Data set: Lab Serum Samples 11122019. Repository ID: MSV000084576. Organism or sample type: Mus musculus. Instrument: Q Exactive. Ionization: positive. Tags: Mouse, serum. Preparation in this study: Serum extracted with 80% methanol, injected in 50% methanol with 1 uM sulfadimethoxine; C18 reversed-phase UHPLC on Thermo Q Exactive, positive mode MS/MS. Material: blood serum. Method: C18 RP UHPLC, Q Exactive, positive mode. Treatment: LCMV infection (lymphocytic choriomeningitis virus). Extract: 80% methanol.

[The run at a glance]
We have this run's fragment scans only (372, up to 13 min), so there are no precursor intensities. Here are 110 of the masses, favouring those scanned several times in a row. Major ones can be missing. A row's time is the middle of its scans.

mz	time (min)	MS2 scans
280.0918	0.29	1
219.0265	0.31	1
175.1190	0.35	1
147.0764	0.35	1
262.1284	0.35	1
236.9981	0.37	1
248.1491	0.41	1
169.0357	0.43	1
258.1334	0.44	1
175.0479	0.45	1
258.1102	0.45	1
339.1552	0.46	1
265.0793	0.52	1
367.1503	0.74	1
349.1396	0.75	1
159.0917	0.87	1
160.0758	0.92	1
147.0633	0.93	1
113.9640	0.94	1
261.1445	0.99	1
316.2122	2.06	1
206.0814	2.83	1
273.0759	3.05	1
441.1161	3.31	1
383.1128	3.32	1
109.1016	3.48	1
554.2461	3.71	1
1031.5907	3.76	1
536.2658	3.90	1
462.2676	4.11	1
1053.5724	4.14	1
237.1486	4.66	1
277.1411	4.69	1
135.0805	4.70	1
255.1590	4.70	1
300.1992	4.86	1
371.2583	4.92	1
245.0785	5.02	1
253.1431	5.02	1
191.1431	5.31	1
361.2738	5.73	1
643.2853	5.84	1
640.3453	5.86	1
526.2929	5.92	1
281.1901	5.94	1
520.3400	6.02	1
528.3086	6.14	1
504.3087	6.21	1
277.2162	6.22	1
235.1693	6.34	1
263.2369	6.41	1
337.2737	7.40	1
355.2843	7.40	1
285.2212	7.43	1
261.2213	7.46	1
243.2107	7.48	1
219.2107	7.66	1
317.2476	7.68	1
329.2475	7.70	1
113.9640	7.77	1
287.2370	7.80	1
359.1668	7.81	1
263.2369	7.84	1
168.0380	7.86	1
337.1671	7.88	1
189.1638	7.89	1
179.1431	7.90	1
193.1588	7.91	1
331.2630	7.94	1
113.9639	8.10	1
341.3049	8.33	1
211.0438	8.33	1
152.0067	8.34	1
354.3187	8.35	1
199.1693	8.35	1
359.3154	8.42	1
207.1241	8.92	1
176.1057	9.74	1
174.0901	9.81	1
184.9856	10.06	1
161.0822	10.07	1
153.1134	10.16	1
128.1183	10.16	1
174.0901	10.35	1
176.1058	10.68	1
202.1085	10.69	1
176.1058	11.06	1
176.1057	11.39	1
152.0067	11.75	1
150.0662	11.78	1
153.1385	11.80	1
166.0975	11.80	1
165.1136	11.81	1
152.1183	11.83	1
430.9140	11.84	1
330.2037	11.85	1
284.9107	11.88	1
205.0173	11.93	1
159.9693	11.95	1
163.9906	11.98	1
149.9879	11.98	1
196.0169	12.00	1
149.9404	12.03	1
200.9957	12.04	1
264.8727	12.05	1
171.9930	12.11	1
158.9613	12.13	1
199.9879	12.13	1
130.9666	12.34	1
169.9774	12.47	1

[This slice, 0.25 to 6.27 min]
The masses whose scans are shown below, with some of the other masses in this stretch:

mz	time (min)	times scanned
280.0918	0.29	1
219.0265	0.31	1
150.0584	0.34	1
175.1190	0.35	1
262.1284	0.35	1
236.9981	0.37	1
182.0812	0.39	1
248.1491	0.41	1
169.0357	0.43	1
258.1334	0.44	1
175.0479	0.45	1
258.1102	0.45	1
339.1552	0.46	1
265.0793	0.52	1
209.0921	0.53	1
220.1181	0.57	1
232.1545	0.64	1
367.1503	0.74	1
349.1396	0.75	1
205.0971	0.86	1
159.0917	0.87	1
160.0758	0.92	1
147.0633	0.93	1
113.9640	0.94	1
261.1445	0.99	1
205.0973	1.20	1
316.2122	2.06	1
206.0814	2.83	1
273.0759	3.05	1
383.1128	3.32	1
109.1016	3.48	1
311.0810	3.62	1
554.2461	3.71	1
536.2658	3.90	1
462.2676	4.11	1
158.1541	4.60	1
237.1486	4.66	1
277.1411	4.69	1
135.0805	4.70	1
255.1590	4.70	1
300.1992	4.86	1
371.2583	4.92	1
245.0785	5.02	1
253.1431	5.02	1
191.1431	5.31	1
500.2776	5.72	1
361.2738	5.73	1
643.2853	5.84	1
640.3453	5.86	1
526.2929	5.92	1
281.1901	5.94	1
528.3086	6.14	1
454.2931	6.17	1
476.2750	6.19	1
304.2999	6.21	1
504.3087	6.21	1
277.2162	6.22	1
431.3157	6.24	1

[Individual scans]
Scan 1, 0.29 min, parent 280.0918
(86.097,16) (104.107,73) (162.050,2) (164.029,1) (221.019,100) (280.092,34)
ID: Glycero-3-phosphocholine, C[N+](C)(C)CCOP(=O)([O-])OCC(O)CO; C8H20NO6P, [M+Na]+. No standard was run. Confidence 0.98. Likely class: Glycerophospholipids.
Structure candidates for C8H20NO6P [M+Na]+, most likely first: Glycero-3-phosphocholine, C[N+](C)(C)CCOP(=O)([O-])OCC(O)CO, p=0.98 | not listed, p=0.02
Annotated peaks: m/z 86.097 C5H12N+ | m/z 104.107 C5H14NO+ choline | m/z 221.019 C5H11NaO6P+ (*CCOP(=O)([O-])OCC(O)CO) | m/z 280.092 precursor

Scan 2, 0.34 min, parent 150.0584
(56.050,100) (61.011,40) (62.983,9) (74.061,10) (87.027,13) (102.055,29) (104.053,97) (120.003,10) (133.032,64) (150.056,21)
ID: [M+H]+ of Methionine (C5H11NO2S); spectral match. CSCCC(N)C(=O)O Stereochemistry is not determined. Belongs to Organic acids and derivatives > Carboxylic acids and derivatives.
Annotated peaks: m/z 56.050 C3H6N+ | m/z 61.011 C2H5S+ | m/z 74.061 C3H8NO+ | m/z 87.027 C4H7S+ | m/z 102.055 C4H8NO2+ | m/z 104.053 C4H10NS+ | m/z 133.032 C5H9O2S+

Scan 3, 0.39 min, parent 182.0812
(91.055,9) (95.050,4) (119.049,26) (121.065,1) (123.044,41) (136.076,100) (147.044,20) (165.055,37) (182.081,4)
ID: C9H11NO3, seen as [M+H]+. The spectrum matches Tyrosine, NC(Cc1ccc(O)cc1)C(=O)O (MSI level 2). (Carboxylic acids and derivatives).
Annotated peaks: m/z 91.055 C7H7+ | m/z 95.050 C6H7O+ | m/z 119.049 C8H7O+ | m/z 121.065 C8H9O+ | m/z 123.044 C7H7O2+ | m/z 136.076 C8H10NO+ | m/z 147.044 C9H7O2+ | m/z 165.055 C9H9O3+ | m/z 182.081 precursor

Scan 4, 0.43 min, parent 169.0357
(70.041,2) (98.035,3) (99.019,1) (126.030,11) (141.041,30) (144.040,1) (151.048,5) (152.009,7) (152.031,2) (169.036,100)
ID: Putatively Uric acid (C5H4N4O3, [M+H]+): [nH]1c(=O)[nH]c(=O)c2[nH]c(=O)[nH]c12 A positional isomer or stereoisomer could give the same spectrum. Belongs to Imidazopyrimidines.
Annotated peaks: m/z 98.035 C3H4N3O+ | m/z 99.019 C3H3N2O2+ | m/z 126.030 C4H4N3O2+ | m/z 141.041 C4H5N4O2+ | m/z 169.036 precursor

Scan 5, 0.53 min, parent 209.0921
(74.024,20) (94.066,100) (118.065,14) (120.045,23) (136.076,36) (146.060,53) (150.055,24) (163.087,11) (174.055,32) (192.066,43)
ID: Kynurenine, C10H12N2O3, [M+H]+, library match (level 2). SMILES Nc1ccccc1C(=O)CC(N)C(=O)O Regioisomers cannot be ruled out by MS2. Belongs to Organooxygen compounds.
Annotated peaks: m/z 74.024 C2H4NO2+ | m/z 94.066 C6H8N+ (*c1ccccc1N) | m/z 118.065 C8H8N+ | m/z 120.045 C7H6NO+ (*C(=O)c1ccccc1N) | m/z 136.076 C8H10NO+ (*CC(=O)c1ccccc1N) | m/z 146.060 C9H8NO+ | m/z 150.055 C8H8NO2+ | m/z 163.087 C9H11N2O+ | m/z 174.055 C10H8NO2+ | m/z 192.066 C10H10NO3+

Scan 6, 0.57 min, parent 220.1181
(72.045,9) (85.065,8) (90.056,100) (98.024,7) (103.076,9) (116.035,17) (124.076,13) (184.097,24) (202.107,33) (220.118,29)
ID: C9H17NO5, seen as [M+H]+. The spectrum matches pantothenic acid, C(O)C(C)(C)C(O)C(=O)NCCC(=O)O (MSI level 2). Compound class: Organic oxygen compounds / Organooxygen compounds.
Annotated peaks: m/z 72.045 C3H6NO+ | m/z 85.065 C5H9O+ | m/z 90.056 C3H8NO2+ | m/z 98.024 C4H4NO2+ | m/z 103.076 C5H11O2+ (*C(O)C(C)(C)CO) | m/z 116.035 C4H6NO3+ (*C(=O)NCCC(=O)O) | m/z 124.076 C7H10NO+ | m/z 184.097 C9H14NO3+ | m/z 202.107 C9H16NO4+ | m/z 220.118 precursor

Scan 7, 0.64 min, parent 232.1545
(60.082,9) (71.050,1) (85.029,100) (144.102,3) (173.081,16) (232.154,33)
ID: Lipid CAR 4:0 (C11H22NO4, [M]+), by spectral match. Branching and the place of the chain on the backbone are not determined. Compound class: acylcarnitine.
Annotated peaks: m/z 60.082 C3H10N+ | m/z 71.050 C4H7O+ | m/z 85.029 C4H5O2+ | m/z 144.102 C7H14NO2+ | m/z 173.081 C8H13O4+ | m/z 232.154 precursor

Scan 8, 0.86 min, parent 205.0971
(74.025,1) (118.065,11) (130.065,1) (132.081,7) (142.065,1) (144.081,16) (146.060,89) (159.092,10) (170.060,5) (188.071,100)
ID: Level 2: Tryptophan | C11H12N2O2 | [M+H]+ | NC(Cc1c[nH]c2ccccc12)C(=O)O The isomer O=C(O)CNCc1c[nH]c2ccccc12 fits about as well. Compound class: Organoheterocyclic compounds > Indoles and derivatives.
Annotated peaks: m/z 74.025 C2H4NO2+ | m/z 118.065 C8H8N+ | m/z 130.065 C9H8N+ | m/z 132.081 C9H10N+ | m/z 142.065 C10H8N+ | m/z 144.081 C10H10N+ | m/z 146.060 C9H8NO+ | m/z 159.092 C10H11N2+ | m/z 170.060 C11H8NO+ | m/z 188.071 C11H10NO2+

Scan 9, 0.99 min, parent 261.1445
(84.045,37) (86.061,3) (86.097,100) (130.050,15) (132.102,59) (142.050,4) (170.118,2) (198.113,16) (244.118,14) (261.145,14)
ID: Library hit: gamma-Glutamylleucine; C11H20N2O5; [M+H]+; CC(C)CC(N=C(O)CCC(N)C(=O)O)C(=O)O. A positional isomer or stereoisomer could give the same spectrum. Belongs to Carboxylic acids and derivatives.
Annotated peaks: m/z 84.045 C4H6NO+ | m/z 86.061 C4H8NO+ | m/z 86.097 C5H12N+ | m/z 130.050 C5H8NO3+ | m/z 132.102 C6H14NO2+ | m/z 142.050 C6H8NO3+ | m/z 170.118 C9H16NO2+ | m/z 198.113 C10H16NO3+ | m/z 244.118 C11H18NO5+ | m/z 261.145 precursor

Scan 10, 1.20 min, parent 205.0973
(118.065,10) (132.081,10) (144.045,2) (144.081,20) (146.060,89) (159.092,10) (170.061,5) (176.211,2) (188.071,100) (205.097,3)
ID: [M+H]+ of Tryptophan (C11H12N2O2); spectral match. NC(Cc1c[nH]c2ccccc12)C(=O)O Alternative with the same formula: O=C(O)CNCc1c[nH]c2ccccc12. Class: Organoheterocyclic compounds > Indoles and derivatives.
Annotated peaks: m/z 118.065 C8H8N+ | m/z 132.081 C9H10N+ | m/z 144.081 C10H10N+ | m/z 146.060 C9H8NO+ | m/z 159.092 C10H11N2+ | m/z 170.061 C11H8NO+ | m/z 188.071 C11H10NO2+ | m/z 205.097 precursor

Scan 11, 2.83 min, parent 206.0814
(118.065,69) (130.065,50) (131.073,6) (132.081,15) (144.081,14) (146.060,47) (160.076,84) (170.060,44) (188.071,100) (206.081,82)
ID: Indolelactic acid, C11H11NO3, [M+H]+, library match (level 2). SMILES c12ccccc1[nH]cc2CC(O)C(=O)O. Belongs to Organoheterocyclic compounds > Indoles and derivatives.
Annotated peaks: m/z 118.065 C8H8N+ (*c1c[nH]c2ccccc12) | m/z 130.065 C9H8N+ indolylmethyl (quinolinium) | m/z 132.081 C9H10N+ (*Cc1c[nH]c2ccccc12) | m/z 144.081 C10H10N+ | m/z 146.060 C9H8NO+ | m/z 160.076 C10H10NO+ | m/z 170.060 C11H8NO+ | m/z 188.071 C11H10NO2+ | m/z 206.081 precursor

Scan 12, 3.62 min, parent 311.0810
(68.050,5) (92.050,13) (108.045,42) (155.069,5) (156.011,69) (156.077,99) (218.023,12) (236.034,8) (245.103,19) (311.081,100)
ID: Putatively Sulfadimethoxine (C12H14N4O4S, [M+H]+): O(C)c1cc(NS(=O)(=O)c2ccc(N)cc2)nc(OC)n1 Could also be Sulfadoxine (COc1ncnc(NS(=O)(=O)c2ccc(N)cc2)c1OC). Belongs to Benzenoids / Benzene and substituted derivatives.
Annotated peaks: m/z 92.050 C6H6N+ | m/z 108.045 C6H6NO+ | m/z 156.011 C6H6NO2S+ | m/z 156.077 C6H10N3O2+ | m/z 218.023 C6H8N3O4S+ | m/z 245.103 C12H13N4O2+ | m/z 311.081 precursor

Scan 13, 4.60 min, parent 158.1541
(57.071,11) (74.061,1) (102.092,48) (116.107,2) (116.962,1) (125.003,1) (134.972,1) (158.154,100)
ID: C9H20NO+; most likely C9H19NO as [M+H]+. No structure assigned. Confidence 0.98.
Annotated peaks: m/z 57.071 C4H9+ | m/z 102.092 C5H12NO+ | m/z 158.154 precursor

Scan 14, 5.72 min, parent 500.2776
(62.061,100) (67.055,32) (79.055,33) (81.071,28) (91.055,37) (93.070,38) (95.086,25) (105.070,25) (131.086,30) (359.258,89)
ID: Fragments are those of a lysophosphatidylethanolamine. Mass fits LPE 20:5, C25H42NO7P, as [M+H]+. Double-bond position and branching are not determined.
Annotated peaks: m/z 62.061 C2H8NO+ | m/z 67.055 C5H7+ | m/z 79.055 C6H7+ | m/z 81.071 C6H9+ | m/z 91.055 C7H7+ | m/z 93.070 C7H9+ | m/z 95.086 C7H11+ | m/z 105.070 C8H9+ | m/z 131.086 C10H11+ | m/z 359.258 C23H35O3+

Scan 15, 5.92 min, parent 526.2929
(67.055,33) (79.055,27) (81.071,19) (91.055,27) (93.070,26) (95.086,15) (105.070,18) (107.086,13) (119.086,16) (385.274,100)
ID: Level 3: LPE 22:6 | C27H44NO7P | [M+H]+.
Annotated peaks: m/z 67.055 C5H7+ | m/z 79.055 C6H7+ | m/z 81.071 C6H9+ | m/z 91.055 C7H7+ | m/z 93.070 C7H9+ | m/z 95.086 C7H11+ | m/z 105.070 C8H9+ | m/z 107.086 C8H11+ | m/z 119.086 C9H11+ | m/z 385.274 C25H37O3+

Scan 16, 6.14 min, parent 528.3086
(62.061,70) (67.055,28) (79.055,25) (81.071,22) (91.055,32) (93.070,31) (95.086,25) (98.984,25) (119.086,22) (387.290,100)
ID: [M+H]+ of LPE 22:5, C27H46NO7P (rule-based lipid annotation).
Annotated peaks: m/z 62.061 C2H8NO+ | m/z 67.055 C5H7+ | m/z 79.055 C6H7+ | m/z 81.071 C6H9+ | m/z 91.055 C7H7+ | m/z 93.070 C7H9+ | m/z 95.086 C7H11+ | m/z 98.984 H4O4P+ | m/z 119.086 C9H11+ | m/z 387.290 C25H39O3+

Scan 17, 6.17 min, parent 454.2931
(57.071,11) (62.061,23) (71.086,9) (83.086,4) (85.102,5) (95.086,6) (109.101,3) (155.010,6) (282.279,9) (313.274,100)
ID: LPE 16:0, C21H44NO7P, [M+H]+; lysophosphatidylethanolamine by its class-specific fragments.
Annotated peaks: m/z 57.071 C4H9+ | m/z 62.061 C2H8NO+ | m/z 71.086 C5H11+ | m/z 85.102 C6H13+ | m/z 95.086 C7H11+ | m/z 155.010 C3H8O5P+ | m/z 282.279 C18H36NO+ | m/z 313.274 C19H37O3+

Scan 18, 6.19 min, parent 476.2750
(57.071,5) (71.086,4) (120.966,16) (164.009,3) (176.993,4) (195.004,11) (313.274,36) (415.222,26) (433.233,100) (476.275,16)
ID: Elutes with scan 17, and together they fit one molecule, C21H44NO7P, as [M+H]+ there and [M+Na]+ here. Lipid LPE 16:0 (C21H44NO7P, [M+Na]+), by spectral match. The spectrum gives chain length, not branching or attachment site. Class: lysophosphatidylethanolamine.
Annotated peaks: m/z 57.071 C4H9+ | m/z 71.086 C5H11+ | m/z 164.009 C2H8NNaO4P+ | m/z 176.993 C3H7NaO5P+ | m/z 195.004 C3H9NaO6P+ | m/z 313.274 C19H37O3+ | m/z 433.233 C19H39NaO7P+ | m/z 476.275 precursor

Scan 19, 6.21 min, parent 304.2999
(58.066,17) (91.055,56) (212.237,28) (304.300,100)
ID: [M]+ of C21H38N: Benzododecinium, CCCCCCCCCCCC[N+](C)(C)Cc1ccccc1, or an isomer much like it. Confidence 0.97. Likely class: Benzene and substituted derivatives.
Annotated peaks: m/z 58.066 C3H8N+ | m/z 91.055 C7H7+ | m/z 212.237 C14H30N+ | m/z 304.300 precursor

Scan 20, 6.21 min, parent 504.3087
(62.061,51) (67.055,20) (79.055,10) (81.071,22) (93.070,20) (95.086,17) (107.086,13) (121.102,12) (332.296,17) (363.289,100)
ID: Fragments are those of a lysophosphatidylethanolamine. Mass fits LPE 20:3, C25H46NO7P, as [M+H]+. Double-bond position and branching are not determined.
Annotated peaks: m/z 62.061 C2H8NO+ | m/z 67.055 C5H7+ | m/z 79.055 C6H7+ | m/z 81.071 C6H9+ | m/z 93.070 C7H9+ | m/z 95.086 C7H11+ | m/z 107.086 C8H11+ | m/z 121.102 C9H13+ | m/z 332.296 C22H38NO+ | m/z 363.289 C23H39O3+

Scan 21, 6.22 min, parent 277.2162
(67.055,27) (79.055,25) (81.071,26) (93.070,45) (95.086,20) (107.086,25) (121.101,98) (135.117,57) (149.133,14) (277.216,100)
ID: The ion is C18H29O2+. Confidence 1.00. Likely class: Fatty Acyls.
Annotated peaks: m/z 67.055 C5H7+ | m/z 79.055 C6H7+ | m/z 81.071 C6H9+ | m/z 93.070 C7H9+ | m/z 95.086 C7H11+ | m/z 107.086 C8H11+ | m/z 121.101 C9H13+ | m/z 135.117 C10H15+ | m/z 149.133 C11H17+ | m/z 277.216 precursor

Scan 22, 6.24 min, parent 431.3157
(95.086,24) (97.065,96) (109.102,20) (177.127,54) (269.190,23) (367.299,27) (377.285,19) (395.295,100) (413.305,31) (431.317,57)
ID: CC(CCCC(C)C1CCC2C3C(O)CC4=CC(=O)CCC4(C)C3CCC12C)C(=O)O; C27H42O4, [M+H]+. No standard was run. Confidence 0.95. Likely class: Steroids and steroid derivatives.
Structure candidates for C27H42O4 [M+H]+, most likely first: CC(CCCC(C)C1CCC2C3C(O)CC4=CC(=O)CCC4(C)C3CCC12C)C(=O)O, p=0.95 | not listed, p=0.05
Annotated peaks: m/z 95.086 C7H11+ | m/z 97.065 C6H9O+ | m/z 109.102 C8H13+ | m/z 177.127 C12H17O+ | m/z 269.190 C19H25O+ | m/z 367.299 C26H39O+ | m/z 377.285 C27H37O+ | m/z 395.295 C27H39O2+ | m/z 413.305 C27H41O3+ | m/z 431.317 precursor

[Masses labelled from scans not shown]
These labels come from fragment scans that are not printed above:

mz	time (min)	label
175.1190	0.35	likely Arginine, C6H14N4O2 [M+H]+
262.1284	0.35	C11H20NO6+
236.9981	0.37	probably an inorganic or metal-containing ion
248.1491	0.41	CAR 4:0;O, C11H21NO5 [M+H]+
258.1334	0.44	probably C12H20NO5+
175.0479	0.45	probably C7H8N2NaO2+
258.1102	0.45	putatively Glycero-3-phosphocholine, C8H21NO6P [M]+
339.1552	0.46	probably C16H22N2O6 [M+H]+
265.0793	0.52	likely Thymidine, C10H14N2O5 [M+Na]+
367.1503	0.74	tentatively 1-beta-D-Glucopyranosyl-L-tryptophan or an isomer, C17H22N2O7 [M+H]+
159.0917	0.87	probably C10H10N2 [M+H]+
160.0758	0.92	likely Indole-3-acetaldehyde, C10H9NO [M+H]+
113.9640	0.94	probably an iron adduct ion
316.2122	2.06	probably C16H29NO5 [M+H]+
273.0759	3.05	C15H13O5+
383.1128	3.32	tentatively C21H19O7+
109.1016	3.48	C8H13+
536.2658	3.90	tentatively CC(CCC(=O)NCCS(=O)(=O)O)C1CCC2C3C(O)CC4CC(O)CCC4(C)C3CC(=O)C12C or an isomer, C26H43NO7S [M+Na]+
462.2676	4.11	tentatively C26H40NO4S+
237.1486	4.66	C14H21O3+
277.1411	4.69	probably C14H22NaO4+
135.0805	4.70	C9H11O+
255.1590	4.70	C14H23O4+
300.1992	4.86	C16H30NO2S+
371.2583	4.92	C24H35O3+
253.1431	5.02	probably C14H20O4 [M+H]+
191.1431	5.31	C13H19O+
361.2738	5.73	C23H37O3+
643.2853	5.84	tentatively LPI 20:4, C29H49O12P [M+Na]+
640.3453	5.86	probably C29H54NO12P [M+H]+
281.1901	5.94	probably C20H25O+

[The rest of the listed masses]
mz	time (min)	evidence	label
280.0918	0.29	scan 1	Glycero-3-phosphocholine, C8H20NO6P [M+Na]+
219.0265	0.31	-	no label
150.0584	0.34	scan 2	putatively Methionine, C5H11NO2S [M+H]+
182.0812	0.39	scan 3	putatively Tyrosine, C9H11NO3 [M+H]+
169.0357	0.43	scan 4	putatively Uric acid, C5H4N4O3 [M+H]+
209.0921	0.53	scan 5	putatively Kynurenine, C10H12N2O3 [M+H]+
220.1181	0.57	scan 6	putatively pantothenic acid, C9H17NO5 [M+H]+
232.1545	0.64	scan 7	putatively CAR 4:0, C11H22NO4 [M]+
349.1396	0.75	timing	probably [M+H-H2O]+ of the molecule that gives 367.1503 (tentatively 1-beta-D-Glucopyranosyl-L-tryptophan or an isomer)
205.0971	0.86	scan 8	putatively Tryptophan or an isomer, C11H12N2O2 [M+H]+
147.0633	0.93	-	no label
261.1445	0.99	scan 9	putatively gamma-Glutamylleucine or an isomer, C11H20N2O5 [M+H]+
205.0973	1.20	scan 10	putatively Tryptophan or an isomer, C11H12N2O2 [M+H]+
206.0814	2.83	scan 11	putatively Indolelactic acid, C11H11NO3 [M+H]+
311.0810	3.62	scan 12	putatively Sulfadimethoxine or an isomer, C12H14N4O4S [M+H]+, often an added standard
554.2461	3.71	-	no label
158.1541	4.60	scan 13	probably C9H19NO [M+H]+
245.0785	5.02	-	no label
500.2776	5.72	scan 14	LPE 20:5, C25H42NO7P [M+H]+
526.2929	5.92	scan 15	LPE 22:6, C27H44NO7P [M+H]+
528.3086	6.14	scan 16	LPE 22:5, C27H46NO7P [M+H]+
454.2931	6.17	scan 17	LPE 16:0, C21H44NO7P [M+H]+
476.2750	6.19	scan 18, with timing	probably [M+Na]+ of the molecule that gives 454.2931 (LPE 16:0)
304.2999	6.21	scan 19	Benzododecinium or an isomer, C21H38N [M]+, usually a lab contaminant
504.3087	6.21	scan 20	LPE 20:3, C25H46NO7P [M+H]+
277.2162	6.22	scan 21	C18H29O2+
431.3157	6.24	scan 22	CC(CCCC(C)C1CCC2C3C(O)CC4=CC(=O)CCC4(C)C3CCC12C)C(=O)O, C27H42O4 [M+H]+

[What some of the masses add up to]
- At 0.74 min, 2 masses probably come from one molecule, tentatively 1-beta-D-Glucopyranosyl-L-tryptophan or an isomer (C17H22N2O7): 367.1503 [M+H]+ and 349.1396 [M+H-H2O]+.
- At 6.17 min, 2 masses probably come from one molecule, LPE 16:0 (C21H44NO7P): 454.2931 [M+H]+ and 476.2750 [M+Na]+.